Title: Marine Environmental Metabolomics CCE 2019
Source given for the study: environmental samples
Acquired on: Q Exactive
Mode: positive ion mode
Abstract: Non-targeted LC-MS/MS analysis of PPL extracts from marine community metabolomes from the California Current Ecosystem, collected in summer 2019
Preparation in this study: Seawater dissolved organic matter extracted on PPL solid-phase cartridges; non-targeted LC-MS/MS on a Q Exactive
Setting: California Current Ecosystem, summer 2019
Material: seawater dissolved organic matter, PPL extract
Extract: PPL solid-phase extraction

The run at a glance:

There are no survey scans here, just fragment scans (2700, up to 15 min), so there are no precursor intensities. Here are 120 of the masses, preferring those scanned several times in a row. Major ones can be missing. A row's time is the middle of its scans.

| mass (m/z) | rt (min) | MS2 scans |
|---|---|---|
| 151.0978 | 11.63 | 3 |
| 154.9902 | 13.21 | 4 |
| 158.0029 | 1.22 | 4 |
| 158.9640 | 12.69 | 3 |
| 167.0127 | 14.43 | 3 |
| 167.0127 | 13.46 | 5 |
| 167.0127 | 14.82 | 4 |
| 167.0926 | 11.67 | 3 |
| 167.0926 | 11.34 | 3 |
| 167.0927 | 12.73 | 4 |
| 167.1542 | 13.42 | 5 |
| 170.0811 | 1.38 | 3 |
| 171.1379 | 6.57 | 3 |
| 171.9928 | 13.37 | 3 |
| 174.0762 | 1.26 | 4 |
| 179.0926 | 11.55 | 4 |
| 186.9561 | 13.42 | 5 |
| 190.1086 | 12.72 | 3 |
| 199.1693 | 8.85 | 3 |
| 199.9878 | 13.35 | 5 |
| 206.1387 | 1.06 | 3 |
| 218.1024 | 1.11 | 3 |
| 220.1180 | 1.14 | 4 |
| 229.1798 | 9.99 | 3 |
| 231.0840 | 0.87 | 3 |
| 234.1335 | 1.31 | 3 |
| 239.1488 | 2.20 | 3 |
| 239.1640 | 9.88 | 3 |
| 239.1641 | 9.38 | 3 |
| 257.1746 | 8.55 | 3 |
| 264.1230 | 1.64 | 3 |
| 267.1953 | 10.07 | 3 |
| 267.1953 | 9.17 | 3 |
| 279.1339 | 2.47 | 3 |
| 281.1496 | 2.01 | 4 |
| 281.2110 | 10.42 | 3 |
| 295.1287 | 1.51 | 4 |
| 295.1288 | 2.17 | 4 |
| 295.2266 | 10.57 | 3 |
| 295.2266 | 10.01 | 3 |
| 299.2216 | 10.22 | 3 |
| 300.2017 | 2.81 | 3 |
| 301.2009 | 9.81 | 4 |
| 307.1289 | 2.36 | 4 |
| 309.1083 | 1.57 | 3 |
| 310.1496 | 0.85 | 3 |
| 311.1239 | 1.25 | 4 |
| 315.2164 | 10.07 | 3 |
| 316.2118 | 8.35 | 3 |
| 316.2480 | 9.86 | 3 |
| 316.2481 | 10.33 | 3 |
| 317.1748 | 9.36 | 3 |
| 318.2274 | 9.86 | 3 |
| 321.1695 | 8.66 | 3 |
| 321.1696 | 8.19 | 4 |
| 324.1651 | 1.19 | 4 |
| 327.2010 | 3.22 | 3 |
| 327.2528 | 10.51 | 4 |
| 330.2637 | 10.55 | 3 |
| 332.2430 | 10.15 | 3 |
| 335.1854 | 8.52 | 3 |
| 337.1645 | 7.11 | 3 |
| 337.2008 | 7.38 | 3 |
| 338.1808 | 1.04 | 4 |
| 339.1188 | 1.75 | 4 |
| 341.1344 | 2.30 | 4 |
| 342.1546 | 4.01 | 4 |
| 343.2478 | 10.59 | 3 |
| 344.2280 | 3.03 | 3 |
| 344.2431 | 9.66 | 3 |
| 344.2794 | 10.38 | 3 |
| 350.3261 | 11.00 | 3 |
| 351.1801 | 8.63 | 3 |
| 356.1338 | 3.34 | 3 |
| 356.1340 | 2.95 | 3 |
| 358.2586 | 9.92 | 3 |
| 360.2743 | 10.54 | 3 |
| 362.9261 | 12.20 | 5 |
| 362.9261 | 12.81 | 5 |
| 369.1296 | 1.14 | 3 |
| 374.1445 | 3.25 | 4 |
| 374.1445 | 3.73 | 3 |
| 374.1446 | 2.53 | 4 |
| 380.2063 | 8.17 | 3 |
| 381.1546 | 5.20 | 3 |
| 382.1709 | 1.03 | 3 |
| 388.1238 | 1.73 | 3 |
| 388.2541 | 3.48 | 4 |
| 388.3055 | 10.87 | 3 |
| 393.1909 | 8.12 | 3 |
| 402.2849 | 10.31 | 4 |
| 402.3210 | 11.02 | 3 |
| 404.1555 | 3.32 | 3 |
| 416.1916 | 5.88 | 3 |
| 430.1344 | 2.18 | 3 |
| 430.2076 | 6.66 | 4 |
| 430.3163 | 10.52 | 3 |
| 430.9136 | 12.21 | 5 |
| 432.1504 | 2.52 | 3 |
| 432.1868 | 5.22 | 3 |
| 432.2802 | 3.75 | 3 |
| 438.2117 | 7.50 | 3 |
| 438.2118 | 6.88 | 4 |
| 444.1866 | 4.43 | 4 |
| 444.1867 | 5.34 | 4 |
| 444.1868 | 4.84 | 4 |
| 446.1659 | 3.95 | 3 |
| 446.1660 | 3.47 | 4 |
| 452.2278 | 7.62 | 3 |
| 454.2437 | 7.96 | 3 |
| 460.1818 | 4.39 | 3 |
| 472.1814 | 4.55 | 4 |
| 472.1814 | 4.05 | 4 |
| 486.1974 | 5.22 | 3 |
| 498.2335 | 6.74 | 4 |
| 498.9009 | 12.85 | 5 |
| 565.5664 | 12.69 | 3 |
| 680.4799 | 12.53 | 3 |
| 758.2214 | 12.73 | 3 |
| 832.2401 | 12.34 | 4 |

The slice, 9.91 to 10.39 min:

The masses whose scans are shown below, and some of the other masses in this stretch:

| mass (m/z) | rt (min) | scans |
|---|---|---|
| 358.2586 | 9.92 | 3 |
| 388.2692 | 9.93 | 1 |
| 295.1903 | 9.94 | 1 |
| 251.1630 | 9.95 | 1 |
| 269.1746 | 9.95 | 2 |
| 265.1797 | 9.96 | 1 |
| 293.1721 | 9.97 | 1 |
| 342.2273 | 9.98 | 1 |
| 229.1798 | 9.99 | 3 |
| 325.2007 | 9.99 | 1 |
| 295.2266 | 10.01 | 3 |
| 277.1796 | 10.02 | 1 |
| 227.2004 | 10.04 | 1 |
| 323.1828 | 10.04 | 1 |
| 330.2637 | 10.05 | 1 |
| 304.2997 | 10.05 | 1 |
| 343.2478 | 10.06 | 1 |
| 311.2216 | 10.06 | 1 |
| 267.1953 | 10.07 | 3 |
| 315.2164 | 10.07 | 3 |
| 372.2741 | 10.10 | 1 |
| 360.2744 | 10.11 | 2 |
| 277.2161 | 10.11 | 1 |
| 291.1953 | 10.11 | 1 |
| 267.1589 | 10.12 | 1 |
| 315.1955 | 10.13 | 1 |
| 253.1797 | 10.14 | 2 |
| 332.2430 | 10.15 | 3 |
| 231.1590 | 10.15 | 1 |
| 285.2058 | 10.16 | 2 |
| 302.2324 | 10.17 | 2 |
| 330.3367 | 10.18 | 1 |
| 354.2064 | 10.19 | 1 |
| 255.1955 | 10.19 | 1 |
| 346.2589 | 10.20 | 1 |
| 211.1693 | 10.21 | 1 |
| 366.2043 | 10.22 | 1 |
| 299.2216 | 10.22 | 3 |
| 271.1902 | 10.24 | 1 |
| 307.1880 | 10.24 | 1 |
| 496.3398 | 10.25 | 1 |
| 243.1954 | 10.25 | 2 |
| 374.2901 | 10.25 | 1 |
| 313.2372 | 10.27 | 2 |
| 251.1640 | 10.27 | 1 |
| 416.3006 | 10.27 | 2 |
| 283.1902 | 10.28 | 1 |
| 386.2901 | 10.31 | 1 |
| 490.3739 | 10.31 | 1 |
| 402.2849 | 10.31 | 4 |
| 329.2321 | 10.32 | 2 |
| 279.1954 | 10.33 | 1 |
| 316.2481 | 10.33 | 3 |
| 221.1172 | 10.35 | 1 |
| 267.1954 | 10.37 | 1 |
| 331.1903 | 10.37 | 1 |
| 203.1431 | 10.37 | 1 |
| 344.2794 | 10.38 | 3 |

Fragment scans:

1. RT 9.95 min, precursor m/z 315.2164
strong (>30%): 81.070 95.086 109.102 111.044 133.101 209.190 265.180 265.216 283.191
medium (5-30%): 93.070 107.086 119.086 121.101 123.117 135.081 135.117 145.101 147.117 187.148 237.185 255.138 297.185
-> Ion C17H31O5+, likely [M+H]+ of C17H30O5; structure open.
Annotated peaks: 283.191 = C16H27O4+ (loss of CH4O) | 265.180 = C16H25O3+ | 237.185 = C15H25O2+ (loss of C2H6O3) | 209.190 = C14H25O+ (loss of C3H6O4) | 187.148 = C14H19+ | 147.117 = C11H15+ | 145.101 = C11H13+ | 135.117 = C10H15+ (loss of C7H16O5) | 135.081 = C9H11O+ | 133.101 = C10H13+ | 123.117 = C9H15+ (loss of C8H16O5) | 121.101 = C9H13+ (loss of C8H18O5) | 119.086 = C9H11+ | 111.044 = C6H7O2+ | 109.102 = C8H13+ | 107.086 = C8H11+ | 95.086 = C7H11+ | 93.070 = C7H9+ | 81.070 = C6H9+

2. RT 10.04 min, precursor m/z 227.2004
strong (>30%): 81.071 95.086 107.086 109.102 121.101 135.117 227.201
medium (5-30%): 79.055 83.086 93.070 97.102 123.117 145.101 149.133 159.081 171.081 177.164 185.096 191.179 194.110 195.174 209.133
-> Ion C14H27O2+, likely [M+H]+ of C14H26O2; structure open.
Chance of each structure for C14H26O2 [M+H]+: 14-hydroxytetradec-9-en-2-one, CC(=O)CCCCCCC=CCCCCO 0.12 | not listed 0.88
Annotated peaks: 227.201 = C14H27O2+ precursor | 195.174 = C13H23O+ (loss of CH4O) | 191.179 = C14H23+ (loss of 2 H2O) | 177.164 = C13H21+ | 149.133 = C11H17+ | 123.117 = C9H15+ (loss of C5H12O2) | 121.101 = C9H13+ | 109.102 = C8H13+ (loss of C6H14O2) | 107.086 = C8H11+ | 97.102 = C7H13+ (loss of C7H14O2) | 95.086 = C7H11+ (loss of C7H16O2) | 93.070 = C7H9+ | 83.086 = C6H11+ (loss of C8H16O2) | 81.071 = C6H9+ (loss of C8H18O2) | 79.055 = C6H7+

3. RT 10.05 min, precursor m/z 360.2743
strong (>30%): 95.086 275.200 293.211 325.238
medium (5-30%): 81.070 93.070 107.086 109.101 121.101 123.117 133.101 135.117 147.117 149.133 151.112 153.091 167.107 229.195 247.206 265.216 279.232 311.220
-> Ion C19H38NO5+, likely [M+NH4]+ of C19H34O5; structure open.
Annotated peaks: 325.238 = C19H33O4+ (loss of H2O + NH3) | 265.216 = C17H29O2+ | 247.206 = C17H27O+ | 229.195 = C17H25+ | 167.107 = C10H15O2+ | 153.091 = C9H13O2+ | 151.112 = C10H15O+ | 149.133 = C11H17+ | 147.117 = C11H15+ | 135.117 = C10H15+ | 133.101 = C10H13+ | 123.117 = C9H15+ | 121.101 = C9H13+ | 109.101 = C8H13+ | 107.086 = C8H11+ | 95.086 = C7H11+ | 93.070 = C7H9+ | 81.070 = C6H9+

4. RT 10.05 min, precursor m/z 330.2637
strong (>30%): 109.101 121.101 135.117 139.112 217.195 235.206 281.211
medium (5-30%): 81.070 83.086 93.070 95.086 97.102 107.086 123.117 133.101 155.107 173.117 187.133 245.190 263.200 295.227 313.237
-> Ion C18H36NO4+, likely [M+NH4]+ of C18H32O4; structure open.
Annotated peaks: 245.190 = C17H25O+ | 235.206 = C16H27O+ | 217.195 = C16H25+ | 187.133 = C10H19O3+ (loss of C8H17NO) | 173.117 = C9H17O3+ (loss of C9H19NO) | 155.107 = C9H15O2+ (loss of C9H21NO2) | 139.112 = C9H15O+ (loss of C9H21NO3) | 135.117 = C10H15+ | 133.101 = C10H13+ | 123.117 = C9H15+ | 121.101 = C9H13+ | 109.101 = C8H13+ | 107.086 = C8H11+ | 97.102 = C7H13+ | 95.086 = C7H11+ | 93.070 = C7H9+ | 83.086 = C6H11+ | 81.070 = C6H9+

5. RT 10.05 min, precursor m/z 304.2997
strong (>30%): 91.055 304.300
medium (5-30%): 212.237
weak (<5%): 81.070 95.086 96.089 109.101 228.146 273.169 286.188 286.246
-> [M]+ of C21H38N: Benzododecinium, CCCCCCCCCCCC[N+](C)(C)Cc1ccccc1, or an isomer much like it. Likely class: Benzene and substituted derivatives.
Annotated peaks: 304.300 = C21H38N+ precursor | 212.237 = C14H30N+ (loss of C7H8) | 109.101 = C8H13+ (loss of C13H25N) | 95.086 = C7H11+ | 91.055 = C7H7+

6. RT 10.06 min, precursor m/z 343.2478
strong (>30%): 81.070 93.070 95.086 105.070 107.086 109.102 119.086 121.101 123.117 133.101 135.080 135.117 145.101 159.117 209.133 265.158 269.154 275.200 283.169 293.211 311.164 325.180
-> Elutes with scan 3, and the two masses fit one molecule, C19H34O5, as [M+NH4]+ there and [M+H]+ here. That would make the ion C19H35O5+.
Chance of each structure for C19H34O5 [M+H]+: 13-Hydroxy-9-methoxy-10-oxo-11-octadecenoic acid, CCCCCC(O)C=CC(=O)C(CCCCCCCC(=O)O)OC 0.04 | not listed 0.96
Annotated peaks: 293.211 = C18H29O3+ | 159.117 = C12H15+ | 145.101 = C11H13+ | 135.117 = C10H15+ | 135.080 = C9H11O+ | 133.101 = C10H13+ | 123.117 = C9H15+ | 121.101 = C9H13+ | 119.086 = C9H11+ | 109.102 = C8H13+ | 107.086 = C8H11+ | 105.070 = C8H9+ | 95.086 = C7H11+ | 93.070 = C7H9+ | 81.070 = C6H9+

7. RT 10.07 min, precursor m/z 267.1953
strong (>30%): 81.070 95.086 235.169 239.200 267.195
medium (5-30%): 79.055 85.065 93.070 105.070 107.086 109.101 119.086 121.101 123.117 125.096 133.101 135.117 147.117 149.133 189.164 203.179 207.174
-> The ion is C16H27O3+. Possibly formed in the source.
Annotated peaks: 267.195 = C16H27O3+ precursor | 239.200 = C15H27O2+ (loss of CO) | 235.169 = C15H23O2+ (loss of CH4O) | 207.174 = C14H23O+ (loss of C2H4O2) | 203.179 = C15H23+ (loss of CH2O2 + H2O) | 189.164 = C14H21+ (loss of C2H6O3) | 149.133 = C11H17+ (loss of C5H10O3) | 147.117 = C11H15+ (loss of C5H12O3) | 135.117 = C10H15+ (loss of C6H12O3) | 133.101 = C10H13+ (loss of C6H14O3) | 125.096 = C8H13O+ (loss of C8H14O2) | 123.117 = C9H15+ (loss of C7H12O3) | 121.101 = C9H13+ (loss of C7H14O3) | 119.086 = C9H11+ (loss of C7H16O3) | 109.101 = C8H13+ (loss of C8H14O3) | 107.086 = C8H11+ (loss of C8H16O3) | 105.070 = C8H9+ (loss of C8H18O3) | 95.086 = C7H11+ (loss of C9H16O3) | 93.070 = C7H9+ (loss of C9H18O3) | 85.065 = C5H9O+ (loss of C11H18O2) | 81.070 = C6H9+ (loss of C10H18O3) | 79.055 = C6H7+ (loss of C10H20O3)

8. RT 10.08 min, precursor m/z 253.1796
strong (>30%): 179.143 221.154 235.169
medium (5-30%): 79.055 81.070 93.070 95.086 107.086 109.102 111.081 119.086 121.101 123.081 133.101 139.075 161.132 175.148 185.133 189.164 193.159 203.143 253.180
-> Ion C15H25O3+, likely [M+H]+ of C15H24O3; structure open.
Annotated peaks: 253.180 = C15H25O3+ precursor | 235.169 = C15H23O2+ (loss of H2O) | 221.154 = C14H21O2+ (loss of CH4O) | 203.143 = C14H19O+ | 193.159 = C13H21O+ (loss of C2H4O2) | 189.164 = C14H21+ (loss of CH2O2 + H2O) | 185.133 = C14H17+ | 179.143 = C12H19O+ (loss of C3H6O2) | 175.148 = C13H19+ (loss of C2H6O3) | 161.132 = C12H17+ (loss of C3H8O3) | 139.075 = C8H11O2+ (loss of C7H14O) | 133.101 = C10H13+ (loss of C5H12O3) | 123.081 = C8H11O+ (loss of C7H14O2) | 121.101 = C9H13+ (loss of C6H12O3) | 119.086 = C9H11+ (loss of C6H14O3) | 111.081 = C7H11O+ (loss of C8H14O2) | 109.102 = C8H13+ (loss of C7H12O3) | 107.086 = C8H11+ (loss of C7H14O3) | 95.086 = C7H11+ (loss of C8H14O3) | 93.070 = C7H9+ (loss of C8H16O3) | 81.070 = C6H9+ (loss of C9H16O3) | 79.055 = C6H7+ (loss of C9H18O3)

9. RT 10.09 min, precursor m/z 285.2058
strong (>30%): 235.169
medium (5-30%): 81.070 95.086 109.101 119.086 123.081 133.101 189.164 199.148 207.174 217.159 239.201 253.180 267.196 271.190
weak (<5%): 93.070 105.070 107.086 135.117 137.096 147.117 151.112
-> The ion is C16H29O4+. Possibly formed in the source.
Annotated peaks: 271.190 = C15H27O4+ (loss of CH2) | 267.196 = C16H27O3+ (loss of H2O) | 253.180 = C15H25O3+ (loss of CH4O) | 239.201 = C15H27O2+ (loss of CH2O2) | 235.169 = C15H23O2+ | 217.159 = C15H21O+ | 207.174 = C14H23O+ (loss of C2H6O3) | 199.148 = C15H19+ | 189.164 = C14H21+ | 151.112 = C10H15O+ (loss of C6H14O3) | 147.117 = C11H15+ | 137.096 = C9H13O+ (loss of C7H16O3) | 133.101 = C10H13+ | 123.081 = C8H11O+ (loss of C8H18O3) | 119.086 = C9H11+ | 109.101 = C8H13+ (loss of C8H16O4) | 107.086 = C8H11+ (loss of C8H18O4) | 95.086 = C7H11+ (loss of C9H18O4) | 81.070 = C6H9+

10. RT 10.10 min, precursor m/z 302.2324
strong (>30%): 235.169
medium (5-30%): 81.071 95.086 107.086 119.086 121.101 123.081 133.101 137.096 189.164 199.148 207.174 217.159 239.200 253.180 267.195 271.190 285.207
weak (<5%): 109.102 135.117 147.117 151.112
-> Ion C16H32NO4+, likely [M+NH4]+ of C16H28O4; structure open.
Annotated peaks: 285.207 = C16H29O4+ (loss of NH3) | 253.180 = C15H25O3+ | 235.169 = C15H23O2+ | 217.159 = C15H21O+ | 207.174 = C14H23O+ | 199.148 = C15H19+ | 189.164 = C14H21+ | 147.117 = C11H15+ | 137.096 = C9H13O+ | 135.117 = C10H15+ | 133.101 = C10H13+ | 123.081 = C8H11O+ | 121.101 = C9H13+ | 119.086 = C9H11+ | 109.102 = C8H13+ (loss of C8H19NO4) | 107.086 = C8H11+ | 95.086 = C7H11+ | 81.071 = C6H9+

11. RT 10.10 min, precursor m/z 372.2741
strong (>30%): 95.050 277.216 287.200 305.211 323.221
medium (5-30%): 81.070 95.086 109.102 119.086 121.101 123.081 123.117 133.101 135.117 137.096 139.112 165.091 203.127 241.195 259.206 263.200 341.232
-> Ion C20H38NO5+, likely [M+NH4]+ of C20H34O5; structure open.

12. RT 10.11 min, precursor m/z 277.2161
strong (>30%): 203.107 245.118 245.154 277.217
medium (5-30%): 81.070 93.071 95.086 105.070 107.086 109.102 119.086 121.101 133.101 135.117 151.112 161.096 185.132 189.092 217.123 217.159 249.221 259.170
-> The ion is C18H29O2+.
Annotated peaks: 277.217 = C18H29O2+ precursor | 249.221 = C17H29O+ (loss of CO) | 217.159 = C15H21O+ (loss of C3H8O) | 161.096 = C11H13O+ (loss of C7H16O) | 151.112 = C10H15O+ (loss of C8H14O) | 135.117 = C10H15+ (loss of C8H14O2) | 133.101 = C10H13+ (loss of C8H16O2) | 121.101 = C9H13+ (loss of C9H16O2) | 119.086 = C9H11+ (loss of C9H18O2) | 109.102 = C8H13+ (loss of C10H16O2) | 107.086 = C8H11+ (loss of C10H18O2) | 105.070 = C8H9+ (loss of C10H20O2) | 95.086 = C7H11+ (loss of C11H18O2) | 93.071 = C7H9+ (loss of C11H20O2) | 81.070 = C6H9+ (loss of C12H20O2)

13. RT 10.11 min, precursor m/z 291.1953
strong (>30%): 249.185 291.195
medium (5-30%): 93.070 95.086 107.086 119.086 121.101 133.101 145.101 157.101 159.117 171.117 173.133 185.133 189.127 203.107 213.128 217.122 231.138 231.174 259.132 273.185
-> The ion is C18H27O3+.
Chance of each structure for C18H26O3 [M+H]+: Inocoterone acetate, CCC1=C2CCC3(C)C(OC(C)=O)CCC3C2CCC1=O 0.08 | COC(=O)C1(C)CCCC2(C)C(C=CC(C)=O)=CCCC12 0.03 | 15,16-bisnor-13-oxo-8(17),11Elabdadien-19-oic acid, C=C1CCC2C(C)(C(=O)O)CCCC2(C)C1C=CC(C)=O 0.03 | not listed 0.86
Annotated peaks: 291.195 = C18H27O3+ precursor | 249.185 = C16H25O2+ (loss of C2H2O) | 231.174 = C16H23O+ (loss of C2H4O2) | 231.138 = C15H19O2+ (loss of C3H8O) | 217.122 = C14H17O2+ (loss of C4H10O) | 213.128 = C15H17O+ | 203.107 = C13H15O2+ (loss of C5H12O) | 189.127 = C13H17O+ (loss of C5H10O2) | 185.133 = C14H17+ (loss of C4H10O3) | 173.133 = C13H17+ (loss of C5H10O3) | 171.117 = C13H15+ (loss of C5H12O3) | 159.117 = C12H15+ (loss of C6H12O3) | 157.101 = C12H13+ (loss of C6H14O3) | 145.101 = C11H13+ (loss of C7H14O3) | 133.101 = C10H13+ (loss of C8H14O3) | 121.101 = C9H13+ (loss of C9H14O3) | 119.086 = C9H11+ (loss of C9H16O3) | 107.086 = C8H11+ (loss of C10H16O3) | 95.086 = C7H11+ (loss of C11H16O3) | 93.070 = C7H9+ (loss of C11H18O3)

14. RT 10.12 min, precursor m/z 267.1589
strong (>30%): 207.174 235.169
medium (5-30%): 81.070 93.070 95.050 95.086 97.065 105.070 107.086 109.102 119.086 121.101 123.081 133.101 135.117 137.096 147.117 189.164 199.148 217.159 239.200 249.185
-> Ion C15H23O4+, likely [M+H]+ of C15H22O4; structure open.
Annotated peaks: 189.164 = C14H21+ (loss of CH2O4) | 147.117 = C11H15+ (loss of C4H8O4) | 137.096 = C9H13O+ (loss of C6H10O3) | 135.117 = C10H15+ (loss of C5H8O4) | 133.101 = C10H13+ (loss of C5H10O4) | 123.081 = C8H11O+ (loss of C7H12O3) | 121.101 = C9H13+ (loss of C6H10O4) | 119.086 = C9H11+ (loss of C6H12O4) | 109.102 = C8H13+ (loss of C7H10O4) | 107.086 = C8H11+ (loss of C7H12O4) | 105.070 = C8H9+ (loss of C7H14O4) | 97.065 = C6H9O+ (loss of C9H14O3) | 95.086 = C7H11+ (loss of C8H12O4) | 95.050 = C6H7O+ (loss of C9H16O3) | 93.070 = C7H9+ (loss of C8H14O4) | 81.070 = C6H9+ (loss of C9H14O4)

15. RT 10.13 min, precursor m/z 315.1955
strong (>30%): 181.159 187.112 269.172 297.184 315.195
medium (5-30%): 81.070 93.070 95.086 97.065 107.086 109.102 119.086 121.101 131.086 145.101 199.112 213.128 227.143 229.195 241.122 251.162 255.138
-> The ion is C20H27O3+.
Annotated peaks: 315.195 = C20H27O3+ precursor | 229.195 = C17H25+ (loss of C3H2O3) | 227.143 = C16H19O+ (loss of C4H8O2) | 213.128 = C15H17O+ (loss of C5H10O2) | 199.112 = C14H15O+ (loss of C6H12O2) | 187.112 = C13H15O+ (loss of C7H12O2) | 181.159 = C12H21O+ (loss of C8H6O2) | 145.101 = C11H13+ (loss of C9H14O3) | 131.086 = C10H11+ (loss of C10H16O3) | 121.101 = C9H13+ (loss of C11H14O3) | 119.086 = C9H11+ (loss of C11H16O3) | 109.102 = C8H13+ | 107.086 = C8H11+ | 97.065 = C6H9O+ | 95.086 = C7H11+ | 93.070 = C7H9+ | 81.070 = C6H9+

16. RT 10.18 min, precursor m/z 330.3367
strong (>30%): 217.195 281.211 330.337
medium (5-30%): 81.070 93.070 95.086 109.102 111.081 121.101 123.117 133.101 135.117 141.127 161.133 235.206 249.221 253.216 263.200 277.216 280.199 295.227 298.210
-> Ion formula probably C20H44NO2+. This scan alone may not settle the call. Much of the strong signal is not assigned to this ion.

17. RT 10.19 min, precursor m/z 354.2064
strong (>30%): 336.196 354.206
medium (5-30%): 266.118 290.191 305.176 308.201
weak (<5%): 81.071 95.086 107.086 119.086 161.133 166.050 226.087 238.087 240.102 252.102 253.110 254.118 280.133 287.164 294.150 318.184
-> The ion is C22H28NO3+.
Annotated peaks: 354.206 = C22H28NO3+ precursor | 336.196 = C22H26NO2+ (loss of H2O) | 294.150 = C19H20NO2+ (loss of C3H8O) | 290.191 = C21H24N+ (loss of CH2O2 + H2O) | 287.164 = C18H23O3+ (loss of C4H5N) | 280.133 = C18H18NO2+ (loss of C4H10O) | 266.118 = C17H16NO2+ (loss of C5H12O) | 254.118 = C16H16NO2+ (loss of C6H12O) | 240.102 = C15H14NO2+ (loss of C7H14O) | 238.087 = C15H12NO2+ (loss of C7H16O) | 166.050 = C8H8NO3+ (loss of C14H20) | 119.086 = C9H11+ | 95.086 = C7H11+

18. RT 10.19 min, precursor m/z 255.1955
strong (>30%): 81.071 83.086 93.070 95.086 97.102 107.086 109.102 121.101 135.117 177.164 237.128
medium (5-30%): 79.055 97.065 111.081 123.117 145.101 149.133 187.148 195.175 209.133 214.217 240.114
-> The ion is C15H27O3+.
Annotated peaks: 195.175 = C13H23O+ (loss of C2H4O2) | 187.148 = C14H19+ | 177.164 = C13H21+ (loss of C2H6O3) | 149.133 = C11H17+ (loss of C4H10O3) | 135.117 = C10H15+ (loss of C5H12O3) | 123.117 = C9H15+ (loss of C6H12O3) | 121.101 = C9H13+ (loss of C6H14O3) | 111.081 = C7H11O+ (loss of C8H16O2) | 109.102 = C8H13+ (loss of C7H14O3) | 107.086 = C8H11+ (loss of C7H16O3) | 97.102 = C7H13+ (loss of C8H14O3) | 97.065 = C6H9O+ (loss of C9H18O2) | 95.086 = C7H11+ (loss of C8H16O3) | 93.070 = C7H9+ (loss of C8H18O3) | 83.086 = C6H11+ (loss of C9H16O3) | 81.071 = C6H9+ (loss of C9H18O3) | 79.055 = C6H7+ (loss of C9H20O3)

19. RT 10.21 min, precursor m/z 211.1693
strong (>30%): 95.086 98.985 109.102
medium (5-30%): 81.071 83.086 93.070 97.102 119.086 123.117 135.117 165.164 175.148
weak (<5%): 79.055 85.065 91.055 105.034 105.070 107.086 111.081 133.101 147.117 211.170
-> The ion is C13H23O2+. Possibly formed in the source.
Annotated peaks: 211.170 = C13H23O2+ precursor | 175.148 = C13H19+ (loss of 2 H2O) | 165.164 = C12H21+ (loss of CH2O2) | 135.117 = C10H15+ (loss of C3H8O2) | 133.101 = C10H13+ | 123.117 = C9H15+ (loss of C4H8O2) | 109.102 = C8H13+ (loss of C5H10O2) | 107.086 = C8H11+ (loss of C5H12O2) | 97.102 = C7H13+ (loss of C6H10O2) | 95.086 = C7H11+ (loss of C6H12O2) | 93.070 = C7H9+ (loss of C6H14O2) | 83.086 = C6H11+ (loss of C7H12O2) | 81.071 = C6H9+ (loss of C7H14O2) | 79.055 = C6H7+ (loss of C7H16O2)

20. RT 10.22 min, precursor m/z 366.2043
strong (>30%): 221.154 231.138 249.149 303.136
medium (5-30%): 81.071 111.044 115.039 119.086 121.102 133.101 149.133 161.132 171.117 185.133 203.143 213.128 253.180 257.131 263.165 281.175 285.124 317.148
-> Small ions: 149.133 C11H17+, 133.101 C10H13+, 121.102 C9H13+, 119.086 C9H11+, 115.039 C5H7O3+, 111.044 C6H7O2+, 81.071 C6H9+. Formula: undetermined. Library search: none.

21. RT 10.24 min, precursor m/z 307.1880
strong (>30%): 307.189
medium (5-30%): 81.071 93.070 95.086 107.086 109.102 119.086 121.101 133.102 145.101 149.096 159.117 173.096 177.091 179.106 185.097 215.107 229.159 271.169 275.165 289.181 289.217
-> Appears at about the same time as scan 10, and together they fit one molecule, C16H28O4, as [M+NH4]+ there and [M+Na]+ here. The ion is then C16H28NaO4+.
Annotated peaks: 307.189 = C16H28NaO4+ precursor | 229.159 = C16H21O+ | 179.106 = C11H15O2+ | 159.117 = C12H15+ | 149.096 = C10H13O+ | 145.101 = C11H13+ | 133.102 = C10H13+ | 121.101 = C9H13+ (loss of C7H15NaO4) | 119.086 = C9H11+ | 109.102 = C8H13+ (loss of C8H15NaO4) | 107.086 = C8H11+ | 95.086 = C7H11+ | 93.070 = C7H9+ | 81.071 = C6H9+

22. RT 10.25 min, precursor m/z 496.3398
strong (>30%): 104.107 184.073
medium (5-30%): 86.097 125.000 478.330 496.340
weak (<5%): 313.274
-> LPC 16:0, C24H50NO7P, [M+H]+; lysophosphatidylcholine by its class-specific fragments. Branching and the place of the chain on the backbone are not determined.
Annotated peaks: 496.340 = C24H51NO7P+ precursor | 478.330 = C24H49NO6P+ (loss of H2O) | 184.073 = C5H15NO4P+ | 125.000 = C2H6O4P+ | 104.107 = C5H14NO+ | 86.097 = C5H12N+

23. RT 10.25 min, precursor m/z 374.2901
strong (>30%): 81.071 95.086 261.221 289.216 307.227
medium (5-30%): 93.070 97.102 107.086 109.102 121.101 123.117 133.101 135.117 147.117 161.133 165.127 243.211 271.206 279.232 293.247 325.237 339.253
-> Ion C20H40NO5+, likely [M+NH4]+ of C20H36O5; structure open.
Annotated peaks: 271.206 = C19H27O+ | 261.221 = C18H29O+ | 243.211 = C18H27+ | 165.127 = C11H17O+ | 161.133 = C12H17+ | 147.117 = C11H15+ | 135.117 = C10H15+ | 133.101 = C10H13+ | 123.117 = C9H15+ | 121.101 = C9H13+ | 109.102 = C8H13+ | 107.086 = C8H11+ | 97.102 = C7H13+ | 95.086 = C7H11+ | 93.070 = C7H9+ | 81.071 = C6H9+

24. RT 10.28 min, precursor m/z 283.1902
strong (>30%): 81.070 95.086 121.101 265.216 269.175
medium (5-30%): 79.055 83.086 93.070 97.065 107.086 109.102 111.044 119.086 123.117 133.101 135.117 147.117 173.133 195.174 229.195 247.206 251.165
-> The ion is C16H27O4+.
Annotated peaks: 269.175 = C15H25O4+ (loss of CH2) | 251.165 = C15H23O3+ (loss of CH4O) | 195.174 = C13H23O+ (loss of C3H4O3) | 173.133 = C13H17+ | 147.117 = C11H15+ (loss of C5H12O4) | 135.117 = C10H15+ (loss of C6H12O4) | 133.101 = C10H13+ (loss of C6H14O4) | 123.117 = C9H15+ (loss of C7H12O4) | 121.101 = C9H13+ (loss of C7H14O4) | 119.086 = C9H11+ (loss of C7H16O4) | 111.044 = C6H7O2+ (loss of C10H20O2) | 109.102 = C8H13+ (loss of C8H14O4) | 107.086 = C8H11+ (loss of C8H16O4) | 97.065 = C6H9O+ (loss of C10H18O3) | 95.086 = C7H11+ (loss of C9H16O4) | 93.070 = C7H9+ (loss of C9H18O4) | 83.086 = C6H11+ | 81.070 = C6H9+ | 79.055 = C6H7+

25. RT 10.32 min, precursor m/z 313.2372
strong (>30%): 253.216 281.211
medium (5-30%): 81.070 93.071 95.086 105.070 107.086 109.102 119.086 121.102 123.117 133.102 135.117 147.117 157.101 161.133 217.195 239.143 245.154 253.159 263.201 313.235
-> The ion is C18H33O4+.
Annotated peaks: 313.235 = C18H33O4+ precursor | 281.211 = C17H29O3+ (loss of CH4O) | 263.201 = C17H27O2+ | 253.216 = C16H29O2+ (loss of C2H4O2) | 217.195 = C16H25+ | 161.133 = C12H17+ | 157.101 = C12H13+ | 147.117 = C11H15+ | 135.117 = C10H15+ (loss of C8H18O4) | 133.102 = C10H13+ | 123.117 = C9H15+ (loss of C9H18O4) | 121.102 = C9H13+ (loss of C9H20O4) | 119.086 = C9H11+ | 109.102 = C8H13+ | 107.086 = C8H11+ | 105.070 = C8H9+ | 95.086 = C7H11+ | 93.071 = C7H9+ | 81.070 = C6H9+

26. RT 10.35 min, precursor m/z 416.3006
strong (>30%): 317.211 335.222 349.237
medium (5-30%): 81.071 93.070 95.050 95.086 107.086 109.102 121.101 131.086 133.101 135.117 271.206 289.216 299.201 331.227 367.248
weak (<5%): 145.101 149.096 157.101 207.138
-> Ion C22H42NO6+, likely [M+NH4]+ of C22H38O6; structure open.

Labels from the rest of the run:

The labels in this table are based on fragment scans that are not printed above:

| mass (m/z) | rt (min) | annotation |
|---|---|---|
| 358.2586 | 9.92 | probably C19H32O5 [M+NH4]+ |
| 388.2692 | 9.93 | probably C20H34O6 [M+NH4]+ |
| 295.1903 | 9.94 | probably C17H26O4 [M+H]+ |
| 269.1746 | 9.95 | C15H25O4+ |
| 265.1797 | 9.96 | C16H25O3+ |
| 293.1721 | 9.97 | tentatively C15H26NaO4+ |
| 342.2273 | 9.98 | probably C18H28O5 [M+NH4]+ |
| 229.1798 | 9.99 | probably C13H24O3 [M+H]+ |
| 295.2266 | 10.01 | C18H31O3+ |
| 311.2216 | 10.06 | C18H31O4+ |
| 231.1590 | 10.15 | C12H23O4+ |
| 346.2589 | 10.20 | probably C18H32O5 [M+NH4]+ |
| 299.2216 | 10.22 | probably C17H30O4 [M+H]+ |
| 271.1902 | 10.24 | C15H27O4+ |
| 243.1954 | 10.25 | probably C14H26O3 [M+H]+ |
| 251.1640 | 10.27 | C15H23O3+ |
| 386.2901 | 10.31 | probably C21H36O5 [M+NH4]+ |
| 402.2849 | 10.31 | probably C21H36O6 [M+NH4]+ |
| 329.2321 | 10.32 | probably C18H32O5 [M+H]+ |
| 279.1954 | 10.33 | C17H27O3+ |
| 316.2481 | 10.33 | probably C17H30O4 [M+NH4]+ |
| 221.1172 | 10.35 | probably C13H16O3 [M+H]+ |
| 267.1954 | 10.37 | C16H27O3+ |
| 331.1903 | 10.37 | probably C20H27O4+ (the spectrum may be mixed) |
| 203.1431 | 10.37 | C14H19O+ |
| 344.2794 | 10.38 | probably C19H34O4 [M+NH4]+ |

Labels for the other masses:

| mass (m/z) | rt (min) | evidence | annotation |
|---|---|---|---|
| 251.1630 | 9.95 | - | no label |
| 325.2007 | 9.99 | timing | probably [M+H]+ of the molecule that gives 342.2273 (C18H28O5) |
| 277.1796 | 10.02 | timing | probably [M+H-H2O]+ of the molecule that gives 295.1903 (C17H26O4) |
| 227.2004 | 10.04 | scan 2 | probably C14H26O2 [M+H]+ |
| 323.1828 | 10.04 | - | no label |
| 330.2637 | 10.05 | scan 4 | probably C18H32O4 [M+NH4]+ |
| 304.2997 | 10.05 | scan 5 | Benzododecinium or an isomer, C21H38N [M]+, usually a lab contaminant |
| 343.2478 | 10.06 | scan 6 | probably C19H34O5 [M+H]+ |
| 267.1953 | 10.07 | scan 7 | C16H27O3+ |
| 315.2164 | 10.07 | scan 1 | probably C17H30O5 [M+H]+ |
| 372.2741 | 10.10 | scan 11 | probably C20H34O5 [M+NH4]+ |
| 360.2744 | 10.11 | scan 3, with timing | probably [M+NH4]+ of the molecule that gives 343.2478 (C19H34O5) |
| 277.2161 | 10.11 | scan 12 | C18H29O2+ |
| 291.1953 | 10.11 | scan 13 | C18H27O3+ |
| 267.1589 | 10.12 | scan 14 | probably C15H22O4 [M+H]+ |
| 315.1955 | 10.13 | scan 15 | C20H27O3+ |
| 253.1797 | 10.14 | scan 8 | probably C15H24O3 [M+H]+ |
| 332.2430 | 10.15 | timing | probably [M+NH4]+ of the molecule that gives 315.2164 (C17H30O5) |
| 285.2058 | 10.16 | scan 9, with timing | probably [M+H]+ of the molecule that gives 302.2324 (C16H28O4) |
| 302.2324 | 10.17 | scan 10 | probably C16H28O4 [M+NH4]+ |
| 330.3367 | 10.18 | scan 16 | tentatively C20H44NO2+ (the spectrum may be mixed) |
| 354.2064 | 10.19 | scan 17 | C22H28NO3+ |
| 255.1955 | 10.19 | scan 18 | C15H27O3+ |
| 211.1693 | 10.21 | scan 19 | C13H23O2+ |
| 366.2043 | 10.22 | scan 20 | no label |
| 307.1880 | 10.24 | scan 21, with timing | probably [M+Na]+ of the molecule that gives 302.2324 (C16H28O4) |
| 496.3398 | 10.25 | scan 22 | LPC 16:0, C24H50NO7P [M+H]+ |
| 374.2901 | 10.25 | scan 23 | probably C20H36O5 [M+NH4]+ |
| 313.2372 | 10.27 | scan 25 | C18H33O4+ |
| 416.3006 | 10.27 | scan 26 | probably C22H38O6 [M+NH4]+ |
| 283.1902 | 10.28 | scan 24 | C16H27O4+ |
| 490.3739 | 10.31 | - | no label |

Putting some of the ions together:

- At 9.94 min, 2 masses probably come from one molecule, C17H26O4: 295.1903 [M+H]+ and 277.1796 [M+H-H2O]+.
- At 9.98 min, 2 masses probably come from one molecule, C18H28O5: 342.2273 [M+NH4]+ and 325.2007 [M+H]+.
- At 10.06 min, 2 masses probably come from one molecule, C19H34O5: 343.2478 [M+H]+ and 360.2744 [M+NH4]+.
- At 10.07 min, 2 masses probably come from one molecule, C17H30O5: 315.2164 [M+H]+ and 332.2430 [M+NH4]+.
- At 10.17 min, 3 masses probably come from one molecule, C16H28O4: 302.2324 [M+NH4]+, 285.2058 [M+H]+ and 307.1880 [M+Na]+.